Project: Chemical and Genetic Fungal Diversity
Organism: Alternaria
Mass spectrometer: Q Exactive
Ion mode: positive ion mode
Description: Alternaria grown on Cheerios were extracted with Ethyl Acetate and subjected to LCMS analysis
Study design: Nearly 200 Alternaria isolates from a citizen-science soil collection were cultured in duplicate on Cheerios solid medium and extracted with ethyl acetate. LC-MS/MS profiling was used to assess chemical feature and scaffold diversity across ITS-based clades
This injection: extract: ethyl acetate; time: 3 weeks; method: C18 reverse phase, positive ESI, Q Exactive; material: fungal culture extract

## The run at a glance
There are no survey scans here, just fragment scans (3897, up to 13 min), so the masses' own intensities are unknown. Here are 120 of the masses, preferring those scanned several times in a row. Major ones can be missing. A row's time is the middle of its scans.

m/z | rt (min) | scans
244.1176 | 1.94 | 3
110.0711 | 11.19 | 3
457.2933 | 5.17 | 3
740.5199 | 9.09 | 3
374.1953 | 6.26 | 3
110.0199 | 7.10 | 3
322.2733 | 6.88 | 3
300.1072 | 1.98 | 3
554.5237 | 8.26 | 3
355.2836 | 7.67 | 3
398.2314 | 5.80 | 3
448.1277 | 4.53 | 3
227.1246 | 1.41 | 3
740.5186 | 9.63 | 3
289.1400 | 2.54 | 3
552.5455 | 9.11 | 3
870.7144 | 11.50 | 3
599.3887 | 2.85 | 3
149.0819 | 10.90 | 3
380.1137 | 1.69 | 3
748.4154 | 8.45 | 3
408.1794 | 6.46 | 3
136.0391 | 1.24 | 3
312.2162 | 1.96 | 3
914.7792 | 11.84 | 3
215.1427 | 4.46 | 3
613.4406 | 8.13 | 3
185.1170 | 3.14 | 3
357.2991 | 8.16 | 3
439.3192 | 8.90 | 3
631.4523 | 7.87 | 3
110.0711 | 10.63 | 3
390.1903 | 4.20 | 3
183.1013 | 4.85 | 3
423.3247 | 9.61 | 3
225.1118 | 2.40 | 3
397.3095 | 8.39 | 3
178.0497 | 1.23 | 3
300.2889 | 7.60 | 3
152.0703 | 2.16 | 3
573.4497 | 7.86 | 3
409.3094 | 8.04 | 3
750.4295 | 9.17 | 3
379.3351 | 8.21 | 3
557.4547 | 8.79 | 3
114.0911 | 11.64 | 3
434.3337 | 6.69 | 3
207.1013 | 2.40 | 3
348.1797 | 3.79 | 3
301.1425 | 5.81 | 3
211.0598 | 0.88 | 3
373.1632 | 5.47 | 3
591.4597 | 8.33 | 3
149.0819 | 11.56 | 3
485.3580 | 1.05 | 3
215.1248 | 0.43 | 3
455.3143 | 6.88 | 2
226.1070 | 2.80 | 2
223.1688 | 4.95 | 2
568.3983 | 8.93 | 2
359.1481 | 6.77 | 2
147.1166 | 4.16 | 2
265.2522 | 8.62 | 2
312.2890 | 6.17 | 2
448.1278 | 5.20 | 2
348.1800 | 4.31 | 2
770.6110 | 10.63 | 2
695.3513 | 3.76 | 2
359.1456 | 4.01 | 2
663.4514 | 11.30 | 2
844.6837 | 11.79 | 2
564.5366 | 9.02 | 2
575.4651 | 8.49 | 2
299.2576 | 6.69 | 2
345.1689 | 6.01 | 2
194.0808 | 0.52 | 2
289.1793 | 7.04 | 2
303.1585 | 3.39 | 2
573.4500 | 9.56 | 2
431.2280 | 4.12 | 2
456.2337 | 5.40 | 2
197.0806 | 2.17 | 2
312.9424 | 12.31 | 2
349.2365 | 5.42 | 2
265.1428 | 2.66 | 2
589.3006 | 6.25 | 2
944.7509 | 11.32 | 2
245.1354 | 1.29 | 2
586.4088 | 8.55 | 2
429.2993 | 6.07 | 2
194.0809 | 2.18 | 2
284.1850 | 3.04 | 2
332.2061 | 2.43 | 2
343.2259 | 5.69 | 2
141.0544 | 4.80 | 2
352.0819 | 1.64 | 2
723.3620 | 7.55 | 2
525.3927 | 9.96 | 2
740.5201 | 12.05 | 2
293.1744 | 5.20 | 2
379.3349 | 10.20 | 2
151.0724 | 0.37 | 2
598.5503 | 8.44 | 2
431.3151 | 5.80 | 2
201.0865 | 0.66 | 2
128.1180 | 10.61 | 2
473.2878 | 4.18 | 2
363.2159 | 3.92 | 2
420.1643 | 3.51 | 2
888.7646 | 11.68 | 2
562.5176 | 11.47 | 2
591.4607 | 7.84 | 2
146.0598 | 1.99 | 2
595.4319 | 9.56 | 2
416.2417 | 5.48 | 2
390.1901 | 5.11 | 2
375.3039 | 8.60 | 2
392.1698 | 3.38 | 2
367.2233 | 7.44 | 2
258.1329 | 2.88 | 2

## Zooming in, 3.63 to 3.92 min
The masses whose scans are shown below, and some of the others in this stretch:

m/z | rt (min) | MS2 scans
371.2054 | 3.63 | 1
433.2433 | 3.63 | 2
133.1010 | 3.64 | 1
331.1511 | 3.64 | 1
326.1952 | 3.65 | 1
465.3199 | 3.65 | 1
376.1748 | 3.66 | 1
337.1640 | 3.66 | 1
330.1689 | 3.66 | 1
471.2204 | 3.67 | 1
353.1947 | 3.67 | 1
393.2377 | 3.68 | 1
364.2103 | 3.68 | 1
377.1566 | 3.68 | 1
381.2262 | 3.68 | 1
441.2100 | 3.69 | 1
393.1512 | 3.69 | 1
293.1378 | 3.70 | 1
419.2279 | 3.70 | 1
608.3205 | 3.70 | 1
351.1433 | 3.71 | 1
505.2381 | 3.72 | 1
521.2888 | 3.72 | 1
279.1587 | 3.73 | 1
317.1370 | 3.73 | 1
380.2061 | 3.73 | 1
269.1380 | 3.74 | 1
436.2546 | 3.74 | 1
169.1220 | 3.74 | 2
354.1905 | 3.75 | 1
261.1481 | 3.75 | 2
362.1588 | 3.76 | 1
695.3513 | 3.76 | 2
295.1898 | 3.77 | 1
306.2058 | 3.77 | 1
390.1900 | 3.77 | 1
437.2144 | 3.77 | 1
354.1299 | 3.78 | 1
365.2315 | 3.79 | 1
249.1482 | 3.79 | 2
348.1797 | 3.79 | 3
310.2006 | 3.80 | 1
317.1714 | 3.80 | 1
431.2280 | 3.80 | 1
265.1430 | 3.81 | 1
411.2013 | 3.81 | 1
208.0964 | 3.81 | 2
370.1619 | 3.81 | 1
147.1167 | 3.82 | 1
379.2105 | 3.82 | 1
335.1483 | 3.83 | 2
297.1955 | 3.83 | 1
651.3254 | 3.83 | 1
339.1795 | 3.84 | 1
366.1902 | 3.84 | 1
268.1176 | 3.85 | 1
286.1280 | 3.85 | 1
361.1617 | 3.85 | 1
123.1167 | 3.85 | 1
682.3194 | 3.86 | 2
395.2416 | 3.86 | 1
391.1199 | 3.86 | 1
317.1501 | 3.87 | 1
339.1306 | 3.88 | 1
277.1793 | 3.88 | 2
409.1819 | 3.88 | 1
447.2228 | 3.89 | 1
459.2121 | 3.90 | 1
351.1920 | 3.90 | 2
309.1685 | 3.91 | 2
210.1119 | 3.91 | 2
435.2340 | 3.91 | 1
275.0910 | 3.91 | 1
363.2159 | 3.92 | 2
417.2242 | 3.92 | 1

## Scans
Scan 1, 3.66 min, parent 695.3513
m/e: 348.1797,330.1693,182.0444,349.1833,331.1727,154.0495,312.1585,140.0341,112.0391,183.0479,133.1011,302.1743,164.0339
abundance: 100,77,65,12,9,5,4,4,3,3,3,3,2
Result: Best ion formula, uncertain: C38H51N2O10+.
Assigned peaks: 154.0495 C7H8NO3+; 182.0444 C8H8NO4+; 330.1693 C19H24NO4+; 348.1797 C19H26NO5+

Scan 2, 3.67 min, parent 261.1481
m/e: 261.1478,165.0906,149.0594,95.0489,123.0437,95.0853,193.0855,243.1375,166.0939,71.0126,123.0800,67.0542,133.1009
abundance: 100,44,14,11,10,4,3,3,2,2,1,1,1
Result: Composition C16H21O3+; not identified further.
Assigned peaks: 95.0489 C6H7O+; 95.0853 C7H11+; 123.0437 C7H7O2+; 149.0594 C9H9O2+; 165.0906 C10H13O2+; 193.0855 C11H13O3+; 243.1375 C16H19O2+; 261.1478 precursor

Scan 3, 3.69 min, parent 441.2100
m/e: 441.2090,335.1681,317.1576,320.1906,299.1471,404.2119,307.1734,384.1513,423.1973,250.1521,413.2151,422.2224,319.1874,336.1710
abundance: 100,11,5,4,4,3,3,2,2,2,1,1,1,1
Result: Likely formula C21H30N4O5 ([M+Na]+, ion C21H30N4NaO5+).
Assigned peaks: 250.1521 C11H21N3NaO2+; 299.1471 C14H20N4NaO2+; 307.1734 C13H24N4NaO3+; 317.1576 C14H22N4NaO3+; 319.1874 C17H28NaO4+; 335.1681 C14H24N4NaO4+; 384.1513 C18H23N3NaO5+; 413.2151 C20H30N4NaO4+; 441.2090 precursor

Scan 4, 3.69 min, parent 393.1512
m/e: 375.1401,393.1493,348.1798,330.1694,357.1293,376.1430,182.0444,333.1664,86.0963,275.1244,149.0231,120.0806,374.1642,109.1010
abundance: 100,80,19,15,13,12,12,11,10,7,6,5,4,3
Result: Likely formula C18H26O8 ([M+Na]+, ion C18H26NaO8+).
Assigned peaks: 149.0231 C8H5O3+; 275.1244 C14H20NaO4+; 375.1401 C18H24NaO7+; 393.1493 precursor

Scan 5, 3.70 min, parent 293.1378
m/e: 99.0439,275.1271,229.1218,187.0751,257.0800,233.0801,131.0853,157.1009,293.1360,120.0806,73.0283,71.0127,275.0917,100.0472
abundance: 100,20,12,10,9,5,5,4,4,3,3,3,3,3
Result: Likely formula C16H20O5 ([M+H]+, ion C16H21O5+).
Assigned peaks: 99.0439 C5H7O2+; 131.0853 C10H11+; 157.1009 C12H13+; 187.0751 C12H11O2+; 229.1218 C15H17O2+; 233.0801 C13H13O4+; 275.1271 C16H19O4+; 293.1360 precursor

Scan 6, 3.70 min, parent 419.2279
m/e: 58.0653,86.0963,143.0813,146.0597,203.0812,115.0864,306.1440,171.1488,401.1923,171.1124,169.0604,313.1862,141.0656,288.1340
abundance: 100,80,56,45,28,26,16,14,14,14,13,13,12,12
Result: Elutes with scan 3, and together they fit one molecule, C21H30N4O5, as [M+Na]+ there and [M+H]+ here. So this ion is probably C21H31N4O5+.
Assigned peaks: 58.0653 C3H8N+; 86.0963 C5H12N+; 115.0864 C5H11N2O+; 141.0656 C6H9N2O2+; 143.0813 C6H11N2O2+; 146.0597 C9H8NO+; 169.0604 C7H9N2O3+; 171.1124 C8H15N2O2+; 171.1488 C9H19N2O+; 203.0812 C11H11N2O2+; 288.1340 C15H18N3O3+; 306.1440 C15H20N3O4+; 313.1862 C14H25N4O4+

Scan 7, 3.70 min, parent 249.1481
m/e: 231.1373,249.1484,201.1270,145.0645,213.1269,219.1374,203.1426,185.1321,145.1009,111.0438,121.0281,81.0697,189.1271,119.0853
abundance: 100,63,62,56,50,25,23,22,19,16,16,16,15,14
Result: Likely formula C15H20O3 ([M+H]+, ion C15H21O3+).
Assigned peaks: 81.0697 C6H9+; 111.0438 C6H7O2+; 119.0853 C9H11+; 121.0281 C7H5O2+; 145.0645 C10H9O+; 145.1009 C11H13+; 185.1321 C14H17+; 189.1271 C13H17O+; 201.1270 C14H17O+; 203.1426 C14H19O+; 213.1269 C15H17O+; 219.1374 C14H19O2+; 231.1373 C15H19O2+; 249.1484 precursor

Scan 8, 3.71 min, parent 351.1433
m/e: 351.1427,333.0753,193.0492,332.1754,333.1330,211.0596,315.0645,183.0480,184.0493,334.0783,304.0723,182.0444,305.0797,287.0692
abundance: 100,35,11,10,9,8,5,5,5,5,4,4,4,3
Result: Composition C18H23O7+; not identified further. A better scan would help confirm this.

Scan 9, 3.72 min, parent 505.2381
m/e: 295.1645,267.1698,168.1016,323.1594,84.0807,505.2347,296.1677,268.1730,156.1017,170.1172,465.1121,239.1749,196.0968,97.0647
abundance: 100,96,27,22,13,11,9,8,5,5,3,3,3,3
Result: Low-mass fragments fit 156.1017 C8H14NO2+, 84.0807 C5H10N+. Formula: undetermined. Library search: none.

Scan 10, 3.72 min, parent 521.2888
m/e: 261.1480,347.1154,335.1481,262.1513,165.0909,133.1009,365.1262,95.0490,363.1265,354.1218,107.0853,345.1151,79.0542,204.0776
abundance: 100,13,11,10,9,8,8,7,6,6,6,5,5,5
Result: Possibly a dimer of the ion at 261.1480. Low-mass fragments fit 165.0909 C10H13O2+, 107.0853 C8H11+, 95.0490 C6H7O+, 79.0542 C6H7+. Formula: undetermined. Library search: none.

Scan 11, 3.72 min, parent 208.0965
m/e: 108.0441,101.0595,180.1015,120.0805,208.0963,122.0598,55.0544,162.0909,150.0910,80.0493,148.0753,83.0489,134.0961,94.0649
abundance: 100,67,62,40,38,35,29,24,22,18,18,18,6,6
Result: Composition C11H14NO3+; not identified further.
Assigned peaks: 55.0544 C4H7+; 80.0493 C5H6N+; 83.0489 C5H7O+; 94.0649 C6H8N+; 101.0595 C5H9O2+; 108.0441 C6H6NO+; 120.0805 C8H10N+; 122.0598 C7H8NO+; 134.0961 C9H12N+; 148.0753 C9H10NO+; 150.0910 C9H12NO+; 162.0909 C10H12NO+; 180.1015 C10H14NO2+; 208.0963 precursor
Structure candidates, most likely first: 5-[2-formyl-5-(hydroxymethyl)pyrrol-1-yl]pentanoic acid, O=Cc1ccc(CO)n1CCCCC(=O)O as [M+H-H2O]+ (in silico), p=0.06; CC(C)C1C(=O)OCc2ccc(C=O)n21 as [M+H]+, p=0.06; CC(CC(=O)O)Cn1c(C=O)ccc1CO as [M+H-H2O]+ (in silico), p=0.03; none of these, p=0.85

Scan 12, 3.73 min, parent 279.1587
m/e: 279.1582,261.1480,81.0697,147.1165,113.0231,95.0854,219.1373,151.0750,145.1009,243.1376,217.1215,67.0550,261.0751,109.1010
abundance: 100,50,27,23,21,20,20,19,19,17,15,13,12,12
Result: Composition C16H23O4+; not identified further.
Assigned peaks: 67.0550 C5H7+; 81.0697 C6H9+; 95.0854 C7H11+; 109.1010 C8H13+; 113.0231 C5H5O3+; 145.1009 C11H13+; 151.0750 C9H11O2+; 217.1215 C14H17O2+; 219.1373 C14H19O2+; 243.1376 C16H19O2+; 261.1480 C16H21O3+; 279.1582 precursor

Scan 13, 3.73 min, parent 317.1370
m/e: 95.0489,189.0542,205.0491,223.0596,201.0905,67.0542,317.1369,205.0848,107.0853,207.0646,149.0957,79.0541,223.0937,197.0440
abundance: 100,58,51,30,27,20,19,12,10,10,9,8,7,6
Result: Best ion formula, uncertain: C18H21O5+.
Assigned peaks: 67.0542 C5H7+; 79.0541 C6H7+; 95.0489 C6H7O+; 107.0853 C8H11+; 149.0957 C10H13O+; 189.0542 C11H9O3+; 197.0440 C9H9O5+; 201.0905 C13H13O2+; 205.0491 C11H9O4+; 205.0848 C12H13O3+; 207.0646 C11H11O4+; 223.0596 C11H11O5+; 317.1369 precursor

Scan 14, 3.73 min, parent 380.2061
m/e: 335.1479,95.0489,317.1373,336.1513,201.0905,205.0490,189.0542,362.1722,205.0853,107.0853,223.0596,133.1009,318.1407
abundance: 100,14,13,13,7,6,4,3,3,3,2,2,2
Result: Likely formula C20H26O6 ([M+NH4]+, ion C20H30NO6+).
Assigned peaks: 95.0489 C6H7O+; 189.0542 C11H9O3+; 201.0905 C13H13O2+; 205.0490 C11H9O4+; 317.1373 C18H21O5+; 335.1479 C18H23O6+

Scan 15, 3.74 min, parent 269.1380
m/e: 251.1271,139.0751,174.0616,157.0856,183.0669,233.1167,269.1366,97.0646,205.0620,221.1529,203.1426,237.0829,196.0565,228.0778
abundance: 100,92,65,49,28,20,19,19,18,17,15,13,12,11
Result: Likely formula C14H20O5 ([M+H]+, ion C14H21O5+).
Assigned peaks: 97.0646 C6H9O+; 139.0751 C8H11O2+; 157.0856 C8H13O3+; 233.1167 C14H17O3+; 251.1271 C14H19O4+; 269.1366 precursor

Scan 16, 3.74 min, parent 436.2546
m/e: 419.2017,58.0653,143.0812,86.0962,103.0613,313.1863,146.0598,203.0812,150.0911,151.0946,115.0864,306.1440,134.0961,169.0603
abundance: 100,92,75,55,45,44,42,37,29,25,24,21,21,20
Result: Comes out with scan 3, and the two masses fit one molecule, C21H30N4O5, as [M+Na]+ there and [M+NH4]+ here. So this ion is probably C21H34N5O5+.
Assigned peaks: 58.0653 C3H8N+; 86.0962 C5H12N+; 115.0864 C5H11N2O+; 134.0961 C9H12N+; 143.0812 C6H11N2O2+; 146.0598 C9H8NO+; 150.0911 C9H12NO+; 169.0603 C7H9N2O3+; 203.0812 C11H11N2O2+; 306.1440 C15H20N3O4+; 313.1863 C14H25N4O4+

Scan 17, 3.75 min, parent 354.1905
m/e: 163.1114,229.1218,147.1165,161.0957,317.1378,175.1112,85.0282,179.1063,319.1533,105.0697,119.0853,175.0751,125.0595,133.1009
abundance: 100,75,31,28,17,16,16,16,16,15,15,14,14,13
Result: Composition C18H28NO6+; not identified further.
Assigned peaks: 85.0282 C4H5O2+; 105.0697 C8H9+; 119.0853 C9H11+; 125.0595 C7H9O2+; 161.0957 C11H13O+; 163.1114 C11H15O+; 175.0751 C11H11O2+; 175.1112 C12H15O+; 179.1063 C11H15O2+; 229.1218 C15H17O2+; 319.1533 C18H23O5+

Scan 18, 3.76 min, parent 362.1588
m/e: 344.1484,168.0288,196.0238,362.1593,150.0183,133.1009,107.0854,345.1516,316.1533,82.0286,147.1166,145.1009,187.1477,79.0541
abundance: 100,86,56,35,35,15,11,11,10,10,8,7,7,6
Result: Likely formula C19H23NO6 ([M+H]+, ion C19H24NO6+).
Assigned peaks: 79.0541 C6H7+; 82.0286 C4H4NO+; 107.0854 C8H11+; 145.1009 C11H13+; 150.0183 C7H4NO3+; 168.0288 C7H6NO4+; 187.1477 C14H19+; 196.0238 C8H6NO5+; 316.1533 C18H22NO4+; 344.1484 C19H22NO5+; 362.1593 precursor

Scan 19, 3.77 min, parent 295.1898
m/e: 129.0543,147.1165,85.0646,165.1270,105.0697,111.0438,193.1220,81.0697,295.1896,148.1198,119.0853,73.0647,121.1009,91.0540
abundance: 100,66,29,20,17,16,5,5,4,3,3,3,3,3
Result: Likely formula C17H26O4 ([M+H]+, ion C17H27O4+).
Assigned peaks: 81.0697 C6H9+; 85.0646 C5H9O+; 105.0697 C8H9+; 111.0438 C6H7O2+; 129.0543 C6H9O3+; 165.1270 C11H17O+; 193.1220 C12H17O2+; 295.1896 precursor

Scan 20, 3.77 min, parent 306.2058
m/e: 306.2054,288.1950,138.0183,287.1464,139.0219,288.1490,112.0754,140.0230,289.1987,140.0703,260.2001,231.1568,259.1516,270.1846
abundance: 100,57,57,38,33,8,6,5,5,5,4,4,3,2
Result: Likely formula C18H27NO3 ([M+H]+, ion C18H28NO3+).
Assigned peaks: 112.0754 C6H10NO+; 138.0183 C6H4NO3+; 140.0703 C7H10NO2+; 260.2001 C17H26NO+; 270.1846 C18H24NO+; 288.1950 C18H26NO2+; 306.2054 precursor

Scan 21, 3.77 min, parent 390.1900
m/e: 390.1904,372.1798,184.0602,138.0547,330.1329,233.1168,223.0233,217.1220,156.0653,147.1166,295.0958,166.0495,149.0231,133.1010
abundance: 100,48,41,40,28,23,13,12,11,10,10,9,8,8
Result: Likely formula C21H27NO6 ([M+H]+, ion C21H28NO6+).
Assigned peaks: 138.0547 C7H8NO2+; 149.0231 C8H5O3+; 156.0653 C7H10NO3+; 166.0495 C8H8NO3+; 184.0602 C8H10NO4+; 217.1220 C14H17O2+; 223.0233 C10H7O6+; 233.1168 C14H17O3+; 295.0958 C18H15O4+; 330.1329 C18H20NO5+; 372.1798 C21H26NO5+; 390.1904 precursor

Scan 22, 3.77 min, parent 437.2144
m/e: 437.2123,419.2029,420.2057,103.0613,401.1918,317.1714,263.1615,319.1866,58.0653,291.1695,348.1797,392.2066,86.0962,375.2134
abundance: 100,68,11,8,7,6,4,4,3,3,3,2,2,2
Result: Likely formula C21H34O8 ([M+Na]+, ion C21H34NaO8+).
Assigned peaks: 263.1615 C14H24NaO3+; 317.1714 C17H26NaO4+; 319.1866 C17H28NaO4+; 419.2029 C21H32NaO7+; 437.2123 precursor

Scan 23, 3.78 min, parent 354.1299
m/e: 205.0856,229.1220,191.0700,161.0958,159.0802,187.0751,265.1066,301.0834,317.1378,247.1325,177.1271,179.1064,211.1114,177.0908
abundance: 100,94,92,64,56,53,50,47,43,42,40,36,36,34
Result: Probably not a sample metabolite as such: calcium adduct ion, CaC11H26N2O8+.

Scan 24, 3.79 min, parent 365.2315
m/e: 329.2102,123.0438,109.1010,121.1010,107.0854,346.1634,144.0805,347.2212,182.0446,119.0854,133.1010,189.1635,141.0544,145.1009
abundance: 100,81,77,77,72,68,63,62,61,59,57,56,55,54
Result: Composition C21H33O5+; not identified further.
Assigned peaks: 107.0854 C8H11+; 109.1010 C8H13+; 119.0854 C9H11+; 123.0438 C7H7O2+; 141.0544 C7H9O3+; 145.1009 C11H13+; 189.1635 C14H21+; 329.2102 C21H29O3+; 347.2212 C21H31O4+

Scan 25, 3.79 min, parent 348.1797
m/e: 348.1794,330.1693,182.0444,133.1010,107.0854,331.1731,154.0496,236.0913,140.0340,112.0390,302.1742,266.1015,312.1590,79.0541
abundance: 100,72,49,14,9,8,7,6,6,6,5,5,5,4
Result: Composition C19H26NO5+; not identified further.
Assigned peaks: 79.0541 C6H7+; 107.0854 C8H11+; 112.0390 C5H6NO2+; 140.0340 C6H6NO3+; 154.0496 C7H8NO3+; 182.0444 C8H8NO4+; 236.0913 C12H14NO4+; 266.1015 C13H16NO5+; 302.1742 C18H24NO3+; 312.1590 C19H22NO3+; 330.1693 C19H24NO4+; 348.1794 precursor

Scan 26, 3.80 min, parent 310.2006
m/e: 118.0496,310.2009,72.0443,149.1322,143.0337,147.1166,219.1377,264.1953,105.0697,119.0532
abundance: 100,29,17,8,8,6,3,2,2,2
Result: Composition C17H28NO4+; not identified further.
Assigned peaks: 72.0443 C3H6NO+; 118.0496 C4H8NO3+; 143.0337 C6H7O4+; 149.1322 C11H17+; 310.2009 precursor

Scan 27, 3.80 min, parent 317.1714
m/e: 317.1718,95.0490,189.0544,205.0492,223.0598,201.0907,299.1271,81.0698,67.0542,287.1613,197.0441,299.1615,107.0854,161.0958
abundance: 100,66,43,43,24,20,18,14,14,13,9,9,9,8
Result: Comes out with scan 19, and together they fit one molecule, C17H26O4, as [M+H]+ there and [M+Na]+ here. The ion is then C17H26NaO4+.

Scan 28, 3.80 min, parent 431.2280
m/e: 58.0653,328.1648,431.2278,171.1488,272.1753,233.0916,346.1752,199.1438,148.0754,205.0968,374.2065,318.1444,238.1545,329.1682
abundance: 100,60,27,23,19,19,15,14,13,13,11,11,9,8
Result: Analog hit: Tentoxin | CC(C)CC1NC(=O)C(C)N(C)C(=O)CNC(=O)C(=Cc2ccccc2)N(C)C1=O | [M+H]+ | delta +15.9949 | +O. That gives C22H30N4O5 ([M+H]+). Most simply an extra oxygen (hydroxylated or oxidized form), position undetermined. The link is tentative.
Assigned peaks: 58.0653 C3H8N+; 148.0754 C9H10NO+; 171.1488 C9H19N2O+; 199.1438 C10H19N2O2+; 205.0968 C11H13N2O2+; 233.0916 C12H13N2O3+; 238.1545 C12H20N3O2+; 272.1753 C16H22N3O+; 318.1444 C16H20N3O4+; 328.1648 C18H22N3O3+; 346.1752 C18H24N3O4+; 374.2065 C20H28N3O4+; 431.2278 precursor

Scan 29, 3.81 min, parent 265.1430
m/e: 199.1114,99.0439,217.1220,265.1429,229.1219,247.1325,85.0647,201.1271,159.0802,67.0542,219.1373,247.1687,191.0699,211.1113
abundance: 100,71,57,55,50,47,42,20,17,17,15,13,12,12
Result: Likely formula C15H20O4 ([M+H]+, ion C15H21O4+).
Assigned peaks: 67.0542 C5H7+; 85.0647 C5H9O+; 99.0439 C5H7O2+; 159.0802 C11H11O+; 191.0699 C11H11O3+; 199.1114 C14H15O+; 201.1271 C14H17O+; 211.1113 C15H15O+; 217.1220 C14H17O2+; 219.1373 C14H19O2+; 229.1219 C15H17O2+; 247.1325 C15H19O3+; 265.1429 precursor
Structure candidates for C15H20O4 [M+H]+, most likely first: Illudin S, CC1=C2C(=CC(C)(CO)C2O)C(=O)C(C)(O)C12CC2, p=0.46; Cc1cc2c(c(C)c1CCO)C(=O)C(C)(CO)C2O, p=0.13; none of these, p=0.41

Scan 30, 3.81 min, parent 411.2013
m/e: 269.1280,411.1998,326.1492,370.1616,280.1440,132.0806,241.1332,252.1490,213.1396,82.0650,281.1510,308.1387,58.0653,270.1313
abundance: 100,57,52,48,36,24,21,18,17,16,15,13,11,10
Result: Best ion formula, uncertain: C21H31O8+. A better scan would help confirm this.

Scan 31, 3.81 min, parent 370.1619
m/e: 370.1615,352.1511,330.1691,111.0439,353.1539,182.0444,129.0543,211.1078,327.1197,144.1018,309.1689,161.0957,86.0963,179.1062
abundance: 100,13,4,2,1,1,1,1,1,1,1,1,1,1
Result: Likely formula C19H25NO5 ([M+Na]+, ion C19H25NNaO5+).
Assigned peaks: 86.0963 C5H12N+; 111.0439 C6H7O2+; 129.0543 C6H9O3+; 144.1018 C7H14NO2+; 161.0957 C11H13O+; 179.1062 C11H15O2+; 182.0444 C8H8NO4+; 327.1197 C17H20NaO5+; 330.1691 C19H24NO4+; 352.1511 C19H23NNaO4+; 370.1615 precursor

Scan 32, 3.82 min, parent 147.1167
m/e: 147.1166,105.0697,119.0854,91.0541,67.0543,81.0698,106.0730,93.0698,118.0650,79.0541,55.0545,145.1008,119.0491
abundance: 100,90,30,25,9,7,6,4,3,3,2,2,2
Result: Composition C11H15+; not identified further.
Assigned peaks: 67.0543 C5H7+; 81.0698 C6H9+; 91.0541 C7H7+; 93.0698 C7H9+; 105.0697 C8H9+; 119.0854 C9H11+

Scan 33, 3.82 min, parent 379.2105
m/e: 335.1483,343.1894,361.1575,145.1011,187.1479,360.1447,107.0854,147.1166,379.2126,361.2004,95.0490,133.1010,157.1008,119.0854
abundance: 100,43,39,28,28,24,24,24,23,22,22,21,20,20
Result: Composition C21H31O6+; not identified further.
Assigned peaks: 95.0490 C6H7O+; 107.0854 C8H11+; 119.0854 C9H11+; 145.1011 C11H13+; 157.1008 C12H13+; 187.1479 C14H19+; 335.1483 C18H23O6+; 343.1894 C21H27O4+; 361.2004 C21H29O5+; 379.2126 precursor

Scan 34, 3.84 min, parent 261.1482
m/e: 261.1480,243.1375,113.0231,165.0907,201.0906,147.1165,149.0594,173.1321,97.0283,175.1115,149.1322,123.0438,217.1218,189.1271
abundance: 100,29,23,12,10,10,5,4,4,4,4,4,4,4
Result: Composition C16H21O3+; not identified further.
Assigned peaks: 97.0283 C5H5O2+; 113.0231 C5H5O3+; 123.0438 C7H7O2+; 149.0594 C9H9O2+; 149.1322 C11H17+; 165.0907 C10H13O2+; 173.1321 C13H17+; 175.1115 C12H15O+; 189.1271 C13H17O+; 201.0906 C13H13O2+; 217.1218 C14H17O2+; 243.1375 C16H19O2+; 261.1480 precursor

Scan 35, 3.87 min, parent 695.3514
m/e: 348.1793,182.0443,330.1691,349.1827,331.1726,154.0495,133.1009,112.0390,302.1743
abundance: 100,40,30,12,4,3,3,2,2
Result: Elutes with scan 31, and the two masses fit one molecule, C19H25NO5, as [M+Na]+ there and [2M+H]+ here. That would make the ion C38H51N2O10+.
Assigned peaks: 182.0443 C8H8NO4+; 330.1691 C19H24NO4+; 348.1793 C19H26NO5+

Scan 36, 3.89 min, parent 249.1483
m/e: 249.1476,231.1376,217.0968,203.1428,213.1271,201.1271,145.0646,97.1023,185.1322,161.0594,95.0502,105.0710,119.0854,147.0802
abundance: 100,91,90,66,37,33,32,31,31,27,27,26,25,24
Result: Likely formula C15H20O3 ([M+H]+, ion C15H21O3+).
Assigned peaks: 119.0854 C9H11+; 145.0646 C10H9O+; 147.0802 C10H11O+; 161.0594 C10H9O2+; 185.1322 C14H17+; 201.1271 C14H17O+; 203.1428 C14H19O+; 213.1271 C15H17O+; 231.1376 C15H19O2+; 249.1476 precursor

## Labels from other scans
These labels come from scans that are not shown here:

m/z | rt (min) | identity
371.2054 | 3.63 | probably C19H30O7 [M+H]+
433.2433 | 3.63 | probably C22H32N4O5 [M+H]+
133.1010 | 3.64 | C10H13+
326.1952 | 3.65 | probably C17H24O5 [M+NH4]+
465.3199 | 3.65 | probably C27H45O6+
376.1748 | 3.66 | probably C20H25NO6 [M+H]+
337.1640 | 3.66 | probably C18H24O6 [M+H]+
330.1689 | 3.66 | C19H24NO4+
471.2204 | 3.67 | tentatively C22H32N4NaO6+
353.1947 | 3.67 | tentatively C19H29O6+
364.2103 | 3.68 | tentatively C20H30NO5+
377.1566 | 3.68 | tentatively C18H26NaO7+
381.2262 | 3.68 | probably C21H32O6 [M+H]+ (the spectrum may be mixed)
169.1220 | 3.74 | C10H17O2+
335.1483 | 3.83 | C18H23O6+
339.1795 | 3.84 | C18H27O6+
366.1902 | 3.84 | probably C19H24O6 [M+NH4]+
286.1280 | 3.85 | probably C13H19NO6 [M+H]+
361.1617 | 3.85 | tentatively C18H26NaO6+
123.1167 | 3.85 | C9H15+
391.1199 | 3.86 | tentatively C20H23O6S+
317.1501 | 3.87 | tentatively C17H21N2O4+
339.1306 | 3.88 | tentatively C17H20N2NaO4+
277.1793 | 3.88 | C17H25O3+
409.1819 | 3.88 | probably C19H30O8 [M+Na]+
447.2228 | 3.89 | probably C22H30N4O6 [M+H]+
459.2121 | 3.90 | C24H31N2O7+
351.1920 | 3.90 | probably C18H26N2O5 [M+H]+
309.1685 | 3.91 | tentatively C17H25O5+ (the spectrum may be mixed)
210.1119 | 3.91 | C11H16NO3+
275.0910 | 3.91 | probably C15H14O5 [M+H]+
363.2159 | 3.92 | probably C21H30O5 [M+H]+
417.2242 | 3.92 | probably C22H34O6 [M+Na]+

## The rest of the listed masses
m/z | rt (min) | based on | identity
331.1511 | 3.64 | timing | probably [M+Na]+ of the molecule that gives 326.1952 (C17H24O5)
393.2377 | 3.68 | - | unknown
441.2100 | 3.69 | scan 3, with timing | probably [M+Na]+ of the molecule that gives 419.2279 (C21H30N4O5)
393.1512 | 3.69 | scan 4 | probably C18H26O8 [M+Na]+
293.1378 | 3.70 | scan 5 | probably C16H20O5 [M+H]+
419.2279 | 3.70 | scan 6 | probably C21H30N4O5 [M+H]+
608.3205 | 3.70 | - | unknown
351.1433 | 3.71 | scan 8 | probably C18H23O7+
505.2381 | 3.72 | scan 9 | unknown
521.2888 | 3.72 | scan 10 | unknown
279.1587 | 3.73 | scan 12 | C16H23O4+
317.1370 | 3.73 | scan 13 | tentatively C18H21O5+
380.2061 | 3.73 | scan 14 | probably C20H26O6 [M+NH4]+
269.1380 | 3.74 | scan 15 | probably C14H20O5 [M+H]+
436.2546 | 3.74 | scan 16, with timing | probably [M+NH4]+ of the molecule that gives 419.2279 (C21H30N4O5)
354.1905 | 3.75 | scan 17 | C18H28NO6+
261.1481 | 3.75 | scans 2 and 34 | C16H21O3+
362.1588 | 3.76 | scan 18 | probably C19H23NO6 [M+H]+
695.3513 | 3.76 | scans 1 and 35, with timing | probably [2M+H]+ of the molecule that gives 370.1619 (C19H25NO5)
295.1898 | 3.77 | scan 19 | probably C17H26O4 [M+H]+
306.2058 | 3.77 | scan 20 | probably C18H27NO3 [M+H]+
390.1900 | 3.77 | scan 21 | probably C21H27NO6 [M+H]+
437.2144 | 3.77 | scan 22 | probably C21H34O8 [M+Na]+
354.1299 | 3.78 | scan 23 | probably a calcium adduct ion
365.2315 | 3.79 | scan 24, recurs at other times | C21H33O5+ (perhaps background, or a peak's tail)
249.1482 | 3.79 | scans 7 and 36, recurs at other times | probably C15H20O3 [M+H]+ (perhaps background, or a peak's tail)
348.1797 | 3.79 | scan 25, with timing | probably [M+H]+ of the molecule that gives 370.1619 (C19H25NO5)
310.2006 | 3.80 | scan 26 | C17H28NO4+
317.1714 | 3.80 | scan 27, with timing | probably [M+Na]+ of the molecule that gives 295.1898 (C17H26O4)
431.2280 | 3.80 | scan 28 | probably C22H30N4O5 [M+H]+
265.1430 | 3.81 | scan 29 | probably C15H20O4 [M+H]+
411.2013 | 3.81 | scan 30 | tentatively C21H31O8+
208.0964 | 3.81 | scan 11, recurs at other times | C11H14NO3+ (perhaps background, or a peak's tail)
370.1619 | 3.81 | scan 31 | probably C19H25NO5 [M+Na]+
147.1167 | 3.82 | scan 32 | C11H15+
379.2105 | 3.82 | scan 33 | C21H31O6+
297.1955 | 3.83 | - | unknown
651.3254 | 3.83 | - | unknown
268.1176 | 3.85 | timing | probably [M+H-H2O]+ of the molecule that gives 286.1280 (C13H19NO6)
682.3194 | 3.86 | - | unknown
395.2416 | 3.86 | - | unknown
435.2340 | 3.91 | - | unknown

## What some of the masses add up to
- At 3.65 min, 2 masses probably come from one molecule, C17H24O5: 326.1952 [M+NH4]+ and 331.1511 [M+Na]+.
- At 3.70 min, 3 masses probably come from one molecule, C21H30N4O5: 419.2279 [M+H]+, 441.2100 [M+Na]+ and 436.2546 [M+NH4]+.
- At 3.77 min, 2 masses probably come from one molecule, C17H26O4: 295.1898 [M+H]+ and 317.1714 [M+Na]+.
- At 3.81 min, 3 masses probably come from one molecule, C19H25NO5: 370.1619 [M+Na]+, 348.1797 [M+H]+ and 695.3513 [2M+H]+.
- At 3.85 min, 2 masses probably come from one molecule, C13H19NO6: 286.1280 [M+H]+ and 268.1176 [M+H-H2O]+.